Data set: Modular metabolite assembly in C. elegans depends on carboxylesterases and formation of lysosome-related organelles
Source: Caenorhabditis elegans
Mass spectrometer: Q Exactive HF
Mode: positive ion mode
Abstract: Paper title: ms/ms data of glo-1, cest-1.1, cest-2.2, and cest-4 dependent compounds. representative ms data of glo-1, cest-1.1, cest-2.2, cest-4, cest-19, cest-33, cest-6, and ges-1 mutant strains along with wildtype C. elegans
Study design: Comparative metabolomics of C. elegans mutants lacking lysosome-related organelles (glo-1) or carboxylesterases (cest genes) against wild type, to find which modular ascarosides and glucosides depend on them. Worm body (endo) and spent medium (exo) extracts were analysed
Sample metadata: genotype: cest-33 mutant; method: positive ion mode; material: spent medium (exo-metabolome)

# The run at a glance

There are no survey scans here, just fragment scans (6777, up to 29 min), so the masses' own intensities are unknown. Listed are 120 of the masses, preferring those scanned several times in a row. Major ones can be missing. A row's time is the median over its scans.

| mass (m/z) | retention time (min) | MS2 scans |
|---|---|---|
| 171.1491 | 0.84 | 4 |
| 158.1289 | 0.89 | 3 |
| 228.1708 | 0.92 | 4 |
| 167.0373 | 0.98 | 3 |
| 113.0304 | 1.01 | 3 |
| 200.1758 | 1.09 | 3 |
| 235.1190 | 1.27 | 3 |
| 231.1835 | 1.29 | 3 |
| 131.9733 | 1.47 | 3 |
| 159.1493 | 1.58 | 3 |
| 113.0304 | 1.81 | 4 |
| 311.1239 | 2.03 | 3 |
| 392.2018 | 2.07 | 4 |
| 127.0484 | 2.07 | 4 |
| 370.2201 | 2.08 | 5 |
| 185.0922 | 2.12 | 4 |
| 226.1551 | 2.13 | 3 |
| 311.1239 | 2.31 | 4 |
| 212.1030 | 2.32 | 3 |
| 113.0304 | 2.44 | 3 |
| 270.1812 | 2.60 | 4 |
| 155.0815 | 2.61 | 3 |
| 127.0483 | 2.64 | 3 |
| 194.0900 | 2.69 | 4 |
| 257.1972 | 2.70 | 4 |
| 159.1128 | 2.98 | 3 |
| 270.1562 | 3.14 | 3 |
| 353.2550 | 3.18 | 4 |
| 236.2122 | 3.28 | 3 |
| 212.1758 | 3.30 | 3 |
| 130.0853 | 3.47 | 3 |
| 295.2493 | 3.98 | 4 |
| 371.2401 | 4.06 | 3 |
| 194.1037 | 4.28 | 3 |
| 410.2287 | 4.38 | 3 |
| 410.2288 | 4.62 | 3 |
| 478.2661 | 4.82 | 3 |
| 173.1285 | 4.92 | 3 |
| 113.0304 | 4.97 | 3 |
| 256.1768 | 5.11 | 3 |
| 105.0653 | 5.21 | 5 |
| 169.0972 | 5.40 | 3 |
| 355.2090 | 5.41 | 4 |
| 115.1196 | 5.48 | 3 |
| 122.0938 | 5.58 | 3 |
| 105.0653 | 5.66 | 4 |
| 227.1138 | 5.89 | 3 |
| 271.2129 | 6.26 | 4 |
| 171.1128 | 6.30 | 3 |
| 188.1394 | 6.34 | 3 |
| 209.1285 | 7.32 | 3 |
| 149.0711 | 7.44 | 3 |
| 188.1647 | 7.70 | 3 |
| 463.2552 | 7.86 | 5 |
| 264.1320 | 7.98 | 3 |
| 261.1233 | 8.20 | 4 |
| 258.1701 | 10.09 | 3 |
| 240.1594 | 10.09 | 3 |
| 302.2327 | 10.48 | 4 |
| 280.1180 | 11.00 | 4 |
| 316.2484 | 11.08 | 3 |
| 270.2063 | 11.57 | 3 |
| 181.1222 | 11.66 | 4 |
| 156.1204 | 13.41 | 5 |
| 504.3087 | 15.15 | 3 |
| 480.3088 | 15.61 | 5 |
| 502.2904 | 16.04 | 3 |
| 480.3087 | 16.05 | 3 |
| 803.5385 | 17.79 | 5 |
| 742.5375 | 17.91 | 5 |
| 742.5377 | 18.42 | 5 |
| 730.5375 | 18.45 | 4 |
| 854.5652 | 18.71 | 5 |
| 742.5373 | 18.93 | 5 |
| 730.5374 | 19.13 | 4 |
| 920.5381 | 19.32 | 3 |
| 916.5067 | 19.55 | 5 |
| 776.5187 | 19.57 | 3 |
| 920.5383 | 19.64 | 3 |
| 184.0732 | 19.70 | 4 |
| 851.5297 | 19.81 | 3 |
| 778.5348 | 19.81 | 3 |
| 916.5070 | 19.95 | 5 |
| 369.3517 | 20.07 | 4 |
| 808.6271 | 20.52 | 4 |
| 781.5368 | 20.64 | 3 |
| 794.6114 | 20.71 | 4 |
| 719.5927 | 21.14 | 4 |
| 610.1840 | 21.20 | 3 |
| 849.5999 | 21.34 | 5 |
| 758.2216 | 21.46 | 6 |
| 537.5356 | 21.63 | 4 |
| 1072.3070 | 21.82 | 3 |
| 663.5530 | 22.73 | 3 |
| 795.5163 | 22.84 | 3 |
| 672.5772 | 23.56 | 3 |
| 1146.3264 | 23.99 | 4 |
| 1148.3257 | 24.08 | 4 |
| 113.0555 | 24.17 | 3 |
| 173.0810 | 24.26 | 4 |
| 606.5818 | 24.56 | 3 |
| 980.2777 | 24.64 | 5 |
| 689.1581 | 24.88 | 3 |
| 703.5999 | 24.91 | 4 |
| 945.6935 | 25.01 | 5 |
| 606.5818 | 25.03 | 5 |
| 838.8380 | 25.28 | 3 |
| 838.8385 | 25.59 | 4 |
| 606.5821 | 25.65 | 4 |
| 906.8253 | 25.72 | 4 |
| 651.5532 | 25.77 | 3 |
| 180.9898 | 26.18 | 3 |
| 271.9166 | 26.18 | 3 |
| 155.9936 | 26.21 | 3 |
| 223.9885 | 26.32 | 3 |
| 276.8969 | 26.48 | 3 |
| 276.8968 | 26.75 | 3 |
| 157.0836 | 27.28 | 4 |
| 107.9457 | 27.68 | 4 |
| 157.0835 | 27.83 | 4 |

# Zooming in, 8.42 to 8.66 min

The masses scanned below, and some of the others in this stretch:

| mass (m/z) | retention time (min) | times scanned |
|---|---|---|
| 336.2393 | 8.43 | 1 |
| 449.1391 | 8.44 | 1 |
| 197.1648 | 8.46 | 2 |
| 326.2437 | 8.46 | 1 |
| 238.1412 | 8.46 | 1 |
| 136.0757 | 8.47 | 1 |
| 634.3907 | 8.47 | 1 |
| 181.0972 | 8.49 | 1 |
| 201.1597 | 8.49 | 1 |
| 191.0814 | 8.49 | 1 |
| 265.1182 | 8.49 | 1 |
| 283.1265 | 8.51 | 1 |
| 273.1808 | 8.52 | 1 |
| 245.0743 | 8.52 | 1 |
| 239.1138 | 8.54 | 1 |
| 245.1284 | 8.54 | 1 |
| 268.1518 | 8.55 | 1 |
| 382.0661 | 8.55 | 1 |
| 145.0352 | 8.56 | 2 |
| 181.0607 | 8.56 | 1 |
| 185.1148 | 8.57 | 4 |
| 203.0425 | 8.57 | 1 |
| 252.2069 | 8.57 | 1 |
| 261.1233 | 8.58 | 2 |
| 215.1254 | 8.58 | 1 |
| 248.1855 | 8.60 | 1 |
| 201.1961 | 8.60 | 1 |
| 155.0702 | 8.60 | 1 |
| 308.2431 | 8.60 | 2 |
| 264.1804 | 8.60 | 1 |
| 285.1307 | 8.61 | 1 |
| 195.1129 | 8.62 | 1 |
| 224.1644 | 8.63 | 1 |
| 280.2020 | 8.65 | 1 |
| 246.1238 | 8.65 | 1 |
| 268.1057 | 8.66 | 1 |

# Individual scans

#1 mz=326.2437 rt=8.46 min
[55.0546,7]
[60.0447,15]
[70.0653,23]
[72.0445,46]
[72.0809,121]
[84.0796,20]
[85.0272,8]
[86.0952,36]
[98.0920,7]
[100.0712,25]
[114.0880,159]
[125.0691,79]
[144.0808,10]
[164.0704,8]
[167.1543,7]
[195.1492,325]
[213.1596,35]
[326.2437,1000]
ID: Low-mass fragments fit 72.0809 C4H10N+, 72.0445 C3H6NO+, 70.0653 C4H8N+.

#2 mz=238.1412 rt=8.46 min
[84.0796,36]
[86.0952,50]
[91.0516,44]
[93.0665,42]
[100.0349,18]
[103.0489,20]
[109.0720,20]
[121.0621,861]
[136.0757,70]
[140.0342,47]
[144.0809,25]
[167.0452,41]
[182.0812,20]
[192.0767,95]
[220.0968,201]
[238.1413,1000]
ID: Tentative composition C11H21NNaO3+. Estimated probability 0.57.
Fragment ions:
  84.0796 C5H10N+
  86.0952 C5H12N+
  121.0621 C6H10NaO+
  136.0757 C8H10NO+
  238.1413 C11H21NNaO3+ precursor

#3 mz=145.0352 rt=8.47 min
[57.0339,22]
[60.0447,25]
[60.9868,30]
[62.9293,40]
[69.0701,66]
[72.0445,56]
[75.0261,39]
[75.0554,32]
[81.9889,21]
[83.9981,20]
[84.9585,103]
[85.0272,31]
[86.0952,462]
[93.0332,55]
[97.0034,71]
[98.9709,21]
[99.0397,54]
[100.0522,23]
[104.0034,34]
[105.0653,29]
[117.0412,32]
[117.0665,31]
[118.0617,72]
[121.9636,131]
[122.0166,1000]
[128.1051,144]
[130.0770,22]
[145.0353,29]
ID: Low-mass fragments fit 93.0332 C6H5O+, 72.0445 C3H6NO+.

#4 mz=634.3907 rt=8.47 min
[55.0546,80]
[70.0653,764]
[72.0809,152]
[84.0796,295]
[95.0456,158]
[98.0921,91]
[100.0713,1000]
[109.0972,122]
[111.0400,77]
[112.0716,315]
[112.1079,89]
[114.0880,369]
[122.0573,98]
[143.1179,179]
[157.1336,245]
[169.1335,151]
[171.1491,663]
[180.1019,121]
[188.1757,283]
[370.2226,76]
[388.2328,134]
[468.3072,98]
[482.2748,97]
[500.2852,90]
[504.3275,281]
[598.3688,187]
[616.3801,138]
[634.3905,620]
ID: Low-mass fragments fit 72.0809 C4H10N+, 70.0653 C4H8N+.

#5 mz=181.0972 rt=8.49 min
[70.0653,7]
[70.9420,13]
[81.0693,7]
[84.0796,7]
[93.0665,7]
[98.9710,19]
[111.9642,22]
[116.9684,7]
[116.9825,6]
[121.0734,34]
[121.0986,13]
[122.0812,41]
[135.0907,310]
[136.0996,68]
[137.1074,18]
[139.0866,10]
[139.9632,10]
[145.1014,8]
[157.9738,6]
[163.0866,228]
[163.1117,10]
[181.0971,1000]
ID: Ion formula C9H13N2O2+; adduct and structure open. Estimated probability 1.00.
Fragment ions:
  135.0907 C8H11N2+ loss of CH2O2
  136.0996 C8H12N2+•
  137.1074 C8H13N2+ loss of CO2
  163.0866 C9H11N2O+ loss of H2O
  181.0971 C9H13N2O2+ precursor

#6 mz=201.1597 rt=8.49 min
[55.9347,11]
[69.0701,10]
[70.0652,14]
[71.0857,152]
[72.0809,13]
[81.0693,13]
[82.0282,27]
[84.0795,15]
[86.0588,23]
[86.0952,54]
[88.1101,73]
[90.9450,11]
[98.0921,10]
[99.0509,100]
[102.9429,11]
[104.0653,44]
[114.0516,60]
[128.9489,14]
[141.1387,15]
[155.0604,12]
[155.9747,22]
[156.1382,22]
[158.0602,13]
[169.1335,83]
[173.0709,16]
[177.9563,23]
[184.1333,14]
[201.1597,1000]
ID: Tentative composition C10H21N2O2+. Estimated probability 0.61.
Fragment ions:
  69.0701 C5H9+
  70.0652 C4H8N+
  71.0857 C5H11+
  72.0809 C4H10N+
  81.0693 C6H9+
  82.0282 C4H4NO+
  84.0795 C5H10N+
  86.0588 C4H8NO+
  86.0952 C5H12N+
  141.1387 C8H17N2+ loss of C2H4O2
  156.1382 C9H18NO+ loss of CH3NO
  169.1335 C9H17N2O+ loss of CH4O
  184.1333 C10H18NO2+ loss of NH3
  201.1597 C10H21N2O2+ precursor

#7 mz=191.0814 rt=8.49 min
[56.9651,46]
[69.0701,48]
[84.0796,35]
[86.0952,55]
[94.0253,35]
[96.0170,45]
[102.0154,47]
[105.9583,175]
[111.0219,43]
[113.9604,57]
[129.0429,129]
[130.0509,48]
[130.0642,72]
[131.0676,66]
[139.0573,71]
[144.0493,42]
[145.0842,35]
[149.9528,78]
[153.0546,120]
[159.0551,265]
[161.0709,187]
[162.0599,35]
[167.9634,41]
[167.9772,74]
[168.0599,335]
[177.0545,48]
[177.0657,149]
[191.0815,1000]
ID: Tentative composition C10H11N2O2+. The call may need more than this one scan.

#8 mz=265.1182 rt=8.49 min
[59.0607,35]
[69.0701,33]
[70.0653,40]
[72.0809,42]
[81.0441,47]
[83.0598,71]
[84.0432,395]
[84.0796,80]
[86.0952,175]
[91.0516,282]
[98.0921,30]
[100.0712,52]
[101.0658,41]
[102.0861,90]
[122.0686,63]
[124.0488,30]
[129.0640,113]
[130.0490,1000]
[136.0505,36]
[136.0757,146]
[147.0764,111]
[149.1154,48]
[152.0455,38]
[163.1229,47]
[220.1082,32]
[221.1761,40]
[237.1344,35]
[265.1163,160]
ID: Likely Phenylacetylglutamine, NC(=O)CCC(NC(=O)Cc1ccccc1)C(=O)O (C13H16N2O4, [M+H]+). Estimated probability 0.89. Likely class: Carboxylic acids and derivatives. A better scan would help confirm this.
Fragment ions:
  70.0653 C4H8N+
  72.0809 C4H10N+
  81.0441 C4H5N2+
  83.0598 C4H7N2+
  84.0432 C4H6NO+
  84.0796 C5H10N+
  86.0952 C5H12N+
  130.0490 C5H8NO3+ (piece *C(CCC(N)=O)C(=O)O)
  136.0757 C8H10NO+ (piece *NC(=O)Cc1ccccc1)
  147.0764 C5H11N2O3+ (piece *NC(CCC(N)=O)C(=O)O)
  163.1229 C10H15N2+
  265.1163 C13H17N2O4+ precursor
Ranked candidates for C13H16N2O4 [M+H]+:
  89% Phenylacetylglutamine, NC(=O)CCC(NC(=O)Cc1ccccc1)C(=O)O
  11% something else

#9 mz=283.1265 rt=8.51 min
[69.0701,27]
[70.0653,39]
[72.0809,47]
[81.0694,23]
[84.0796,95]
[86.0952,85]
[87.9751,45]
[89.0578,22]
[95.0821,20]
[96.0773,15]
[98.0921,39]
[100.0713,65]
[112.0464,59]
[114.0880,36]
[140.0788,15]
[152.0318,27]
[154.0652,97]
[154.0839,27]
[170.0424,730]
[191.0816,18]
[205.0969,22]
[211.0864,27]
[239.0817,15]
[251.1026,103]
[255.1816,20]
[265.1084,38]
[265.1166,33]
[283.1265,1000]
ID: Low-mass fragments fit 72.0809 C4H10N+, 70.0653 C4H8N+.

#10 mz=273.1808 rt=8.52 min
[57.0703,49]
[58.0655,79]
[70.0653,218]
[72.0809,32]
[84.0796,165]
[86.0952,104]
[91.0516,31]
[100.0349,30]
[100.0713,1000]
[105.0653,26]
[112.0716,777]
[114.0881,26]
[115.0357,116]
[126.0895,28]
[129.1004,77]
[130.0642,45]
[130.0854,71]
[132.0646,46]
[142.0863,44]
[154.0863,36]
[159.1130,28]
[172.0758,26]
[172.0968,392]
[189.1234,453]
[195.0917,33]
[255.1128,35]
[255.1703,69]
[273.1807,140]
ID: Likely formula C13H24N2O4 ([M+H]+, ion C13H25N2O4+).

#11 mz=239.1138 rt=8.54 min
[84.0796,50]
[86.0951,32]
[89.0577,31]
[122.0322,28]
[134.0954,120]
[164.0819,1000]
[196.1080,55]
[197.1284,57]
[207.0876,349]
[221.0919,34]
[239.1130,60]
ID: Mass differences fit CH4O to 207.0876, C2H5NO2 to 164.0819.

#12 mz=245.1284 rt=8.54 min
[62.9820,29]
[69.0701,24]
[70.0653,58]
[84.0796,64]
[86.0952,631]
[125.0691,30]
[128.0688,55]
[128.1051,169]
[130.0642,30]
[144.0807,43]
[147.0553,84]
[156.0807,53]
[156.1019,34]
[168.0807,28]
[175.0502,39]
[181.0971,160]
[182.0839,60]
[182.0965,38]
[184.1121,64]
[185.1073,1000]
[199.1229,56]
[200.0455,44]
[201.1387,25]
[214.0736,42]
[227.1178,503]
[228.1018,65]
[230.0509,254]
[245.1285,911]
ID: Likely formula C14H16N2O2 ([M+H]+, ion C14H17N2O2+). Estimated probability 0.83.
Fragment ions:
  70.0653 C4H8N+
  84.0796 C5H10N+
  86.0952 C5H12N+
  144.0807 C10H10N+
  147.0553 C8H7N2O+ loss of C6H10O
  156.0807 C11H10N+ loss of C3H7NO2
  181.0971 C9H13N2O2+ loss of C5H4
  184.1121 C13H14N+ loss of CH3NO2
  185.1073 C12H13N2+ loss of C2H4O2
  199.1229 C13H15N2+ loss of CH2O2
  227.1178 C14H15N2O+ loss of H2O
  228.1018 C14H14NO2+ loss of NH3
  245.1285 C14H17N2O2+ precursor

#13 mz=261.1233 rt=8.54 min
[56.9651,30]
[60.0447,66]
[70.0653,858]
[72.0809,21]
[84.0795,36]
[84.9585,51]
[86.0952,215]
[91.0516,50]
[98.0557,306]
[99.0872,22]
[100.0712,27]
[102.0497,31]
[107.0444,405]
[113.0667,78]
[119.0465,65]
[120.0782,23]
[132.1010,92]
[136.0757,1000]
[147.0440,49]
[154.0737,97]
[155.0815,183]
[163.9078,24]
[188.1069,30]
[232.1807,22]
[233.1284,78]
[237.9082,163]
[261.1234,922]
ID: Putatively cyclo(tyrosyl-prolyl) (C14H16N2O3, [M+H]+): O=C1C(Cc2ccc(O)cc2)N=C(O)C2CCCN12.
Fragment ions:
  70.0653 C4H8N+ pyrrolinium (proline/pyrrolidine immonium)
  107.0444 C2H7N2O3+
  136.0757 C8H10NO+ tyrosine immonium
  147.0440 C9H7O2+
  155.0815 C7H11N2O2+ (piece *C1N=C(O)C2CCCN2C1=O)
  188.1069 C12H14NO+ loss of C2H3NO2
  233.1284 C13H17N2O2+ loss of CO
  261.1234 C14H17N2O3+ precursor

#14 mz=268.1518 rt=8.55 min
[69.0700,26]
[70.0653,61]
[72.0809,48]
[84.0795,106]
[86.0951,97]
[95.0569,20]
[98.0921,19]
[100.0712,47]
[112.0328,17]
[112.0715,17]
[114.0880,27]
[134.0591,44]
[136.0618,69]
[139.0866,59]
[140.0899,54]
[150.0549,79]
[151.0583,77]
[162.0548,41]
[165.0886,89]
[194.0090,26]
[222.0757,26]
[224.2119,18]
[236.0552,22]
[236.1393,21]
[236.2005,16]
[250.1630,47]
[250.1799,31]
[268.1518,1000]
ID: Low-mass fragments fit 136.0618 C5H6N5+, 134.0591 C8H8NO+, 72.0809 C4H10N+, 70.0653 C4H8N+, 69.0700 C5H9+.

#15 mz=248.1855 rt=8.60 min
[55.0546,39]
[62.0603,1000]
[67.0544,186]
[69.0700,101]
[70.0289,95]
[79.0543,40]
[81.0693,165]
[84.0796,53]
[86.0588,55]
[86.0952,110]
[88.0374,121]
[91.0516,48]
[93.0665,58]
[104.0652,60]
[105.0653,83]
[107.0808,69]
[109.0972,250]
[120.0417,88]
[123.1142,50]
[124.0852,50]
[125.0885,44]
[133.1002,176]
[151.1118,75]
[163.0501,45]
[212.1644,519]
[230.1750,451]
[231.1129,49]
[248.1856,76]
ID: Likely formula C12H25NO4 ([M+H]+, ion C12H26NO4+). Estimated probability 0.98.
Fragment ions:
  62.0603 C2H8NO+
  67.0544 C5H7+
  69.0700 C5H9+
  70.0289 C3H4NO+
  79.0543 C6H7+
  81.0693 C6H9+
  84.0796 C5H10N+
  86.0588 C4H8NO+
  86.0952 C5H12N+
  133.1002 C10H13+
  151.1118 C10H15O+
  212.1644 C12H22NO2+ loss of 2 H2O
  230.1750 C12H24NO3+ loss of H2O
  248.1856 C12H26NO4+ precursor

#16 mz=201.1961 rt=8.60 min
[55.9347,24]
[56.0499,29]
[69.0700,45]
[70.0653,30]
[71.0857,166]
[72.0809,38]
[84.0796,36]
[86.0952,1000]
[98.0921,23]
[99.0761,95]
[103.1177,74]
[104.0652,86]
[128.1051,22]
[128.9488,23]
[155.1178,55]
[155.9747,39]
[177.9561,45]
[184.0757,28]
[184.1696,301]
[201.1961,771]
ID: Tentative composition C11H25N2O+. This ion alone may not settle the call. Estimated probability 0.89.
Fragment ions:
  69.0700 C5H9+
  71.0857 C5H11+
  86.0952 C5H12N+
  184.1696 C11H22NO+ loss of NH3
  201.1961 C11H25N2O+ precursor

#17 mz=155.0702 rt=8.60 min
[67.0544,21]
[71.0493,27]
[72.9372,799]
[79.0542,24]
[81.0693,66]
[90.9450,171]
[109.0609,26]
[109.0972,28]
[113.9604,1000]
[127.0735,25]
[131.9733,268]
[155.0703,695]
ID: Ion formula C8H11O3+; adduct and structure open. Some main peaks are unassigned, so the spectrum may be mixed.

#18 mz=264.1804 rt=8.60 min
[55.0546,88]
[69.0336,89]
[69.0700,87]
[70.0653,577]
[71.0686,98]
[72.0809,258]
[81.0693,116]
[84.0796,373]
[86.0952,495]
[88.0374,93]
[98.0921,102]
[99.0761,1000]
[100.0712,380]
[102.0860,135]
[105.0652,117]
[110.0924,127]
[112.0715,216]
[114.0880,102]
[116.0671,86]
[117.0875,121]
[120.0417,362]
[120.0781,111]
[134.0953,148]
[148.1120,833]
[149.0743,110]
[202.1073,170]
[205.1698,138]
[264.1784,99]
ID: Low-mass fragments fit 72.0809 C4H10N+, 70.0653 C4H8N+, 69.0700 C5H9+.

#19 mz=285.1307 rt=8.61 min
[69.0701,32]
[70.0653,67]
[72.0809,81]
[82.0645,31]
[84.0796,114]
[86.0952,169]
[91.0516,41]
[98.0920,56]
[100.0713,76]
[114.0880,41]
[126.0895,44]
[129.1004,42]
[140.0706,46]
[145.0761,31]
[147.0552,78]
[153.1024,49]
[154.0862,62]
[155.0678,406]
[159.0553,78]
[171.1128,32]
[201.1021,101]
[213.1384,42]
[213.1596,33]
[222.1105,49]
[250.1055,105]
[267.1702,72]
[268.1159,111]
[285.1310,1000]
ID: Low-mass fragments fit 82.0645 C5H8N+, 72.0809 C4H10N+, 70.0653 C4H8N+, 69.0701 C5H9+.

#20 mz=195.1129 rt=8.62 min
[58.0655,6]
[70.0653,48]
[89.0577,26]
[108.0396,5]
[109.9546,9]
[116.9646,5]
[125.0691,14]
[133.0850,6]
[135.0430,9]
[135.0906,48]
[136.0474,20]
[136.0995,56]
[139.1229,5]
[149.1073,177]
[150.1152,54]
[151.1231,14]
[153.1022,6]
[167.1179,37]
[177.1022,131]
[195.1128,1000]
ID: Likely formula C10H14N2O2 ([M+H]+, ion C10H15N2O2+). Estimated probability 0.94. Likely class: Diazines.
Fragment ions:
  70.0653 C4H8N+
  135.0430 C8H7O2+ loss of C2H8N2
  135.0906 C8H11N2+ loss of C2H4O2
  136.0995 C8H12N2+•
  149.1073 C9H13N2+ loss of CH2O2
  150.1152 C9H14N2+•
  151.1231 C9H15N2+ loss of CO2
  167.1179 C9H15N2O+ loss of CO
  177.1022 C10H13N2O+ loss of H2O
  195.1128 C10H15N2O2+ precursor

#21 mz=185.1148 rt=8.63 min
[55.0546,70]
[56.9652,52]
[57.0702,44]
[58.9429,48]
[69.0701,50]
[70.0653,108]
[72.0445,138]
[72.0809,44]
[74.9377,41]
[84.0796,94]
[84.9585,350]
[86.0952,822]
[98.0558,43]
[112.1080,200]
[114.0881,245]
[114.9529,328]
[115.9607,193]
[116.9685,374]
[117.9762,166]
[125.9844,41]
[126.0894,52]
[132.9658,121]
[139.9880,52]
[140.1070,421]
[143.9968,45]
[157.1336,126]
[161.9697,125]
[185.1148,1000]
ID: Unassigned.

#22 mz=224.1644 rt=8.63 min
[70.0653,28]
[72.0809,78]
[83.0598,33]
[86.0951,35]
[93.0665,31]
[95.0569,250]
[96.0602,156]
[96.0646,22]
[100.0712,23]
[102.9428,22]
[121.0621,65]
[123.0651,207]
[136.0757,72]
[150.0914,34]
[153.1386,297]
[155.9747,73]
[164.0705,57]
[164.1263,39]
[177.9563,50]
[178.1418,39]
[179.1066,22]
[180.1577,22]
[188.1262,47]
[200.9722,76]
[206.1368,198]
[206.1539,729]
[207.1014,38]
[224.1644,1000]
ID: Likely formula C13H21NO2 ([M+H]+, ion C13H22NO2+).

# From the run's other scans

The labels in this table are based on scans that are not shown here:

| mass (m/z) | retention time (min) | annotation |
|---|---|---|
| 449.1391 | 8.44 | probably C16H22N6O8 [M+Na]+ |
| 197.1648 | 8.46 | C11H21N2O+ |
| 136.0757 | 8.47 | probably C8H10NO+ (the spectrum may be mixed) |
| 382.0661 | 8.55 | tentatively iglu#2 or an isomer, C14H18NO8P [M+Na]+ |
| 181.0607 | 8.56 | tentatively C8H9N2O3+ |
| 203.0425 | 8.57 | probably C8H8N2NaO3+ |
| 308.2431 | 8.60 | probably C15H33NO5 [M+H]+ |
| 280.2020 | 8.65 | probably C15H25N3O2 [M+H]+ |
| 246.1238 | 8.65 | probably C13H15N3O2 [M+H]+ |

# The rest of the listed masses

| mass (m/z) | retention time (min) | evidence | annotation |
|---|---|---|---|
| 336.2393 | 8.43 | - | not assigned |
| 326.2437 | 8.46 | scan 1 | not assigned |
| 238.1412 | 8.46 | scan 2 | tentatively C11H21NNaO3+ |
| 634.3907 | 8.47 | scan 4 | not assigned |
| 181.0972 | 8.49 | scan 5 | C9H13N2O2+ |
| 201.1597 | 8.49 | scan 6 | tentatively C10H21N2O2+ |
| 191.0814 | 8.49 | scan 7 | tentatively C10H11N2O2+ |
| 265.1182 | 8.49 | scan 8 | likely Phenylacetylglutamine, C13H16N2O4 [M+H]+ |
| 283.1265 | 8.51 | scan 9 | not assigned |
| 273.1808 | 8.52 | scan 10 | probably C13H24N2O4 [M+H]+ |
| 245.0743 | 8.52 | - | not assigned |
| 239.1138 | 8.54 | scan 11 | not assigned |
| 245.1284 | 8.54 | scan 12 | probably C14H16N2O2 [M+H]+ |
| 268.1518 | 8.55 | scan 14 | not assigned |
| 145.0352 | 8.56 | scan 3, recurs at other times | not assigned (perhaps background, or a peak's tail) |
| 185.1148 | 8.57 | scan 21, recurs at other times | not assigned (perhaps background, or a peak's tail) |
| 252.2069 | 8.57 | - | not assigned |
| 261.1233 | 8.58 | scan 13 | putatively cyclo(tyrosyl-prolyl), C14H16N2O3 [M+H]+ |
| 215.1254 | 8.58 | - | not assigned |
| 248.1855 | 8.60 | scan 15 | probably C12H25NO4 [M+H]+ |
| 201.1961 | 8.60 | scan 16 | tentatively C11H25N2O+ |
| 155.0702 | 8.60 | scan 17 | probably C8H11O3+ (the spectrum may be mixed) |
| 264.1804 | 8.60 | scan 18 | not assigned |
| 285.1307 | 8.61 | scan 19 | not assigned |
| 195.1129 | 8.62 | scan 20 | probably C10H14N2O2 [M+H]+ |
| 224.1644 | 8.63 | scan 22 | probably C13H21NO2 [M+H]+ |
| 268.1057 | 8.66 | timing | probably [M+Na]+ of the molecule that gives 246.1238 (C13H15N3O2) |

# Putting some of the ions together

- At 8.65 min, 2 masses probably come from one molecule, C13H15N3O2: 246.1238 [M+H]+ and 268.1057 [M+Na]+.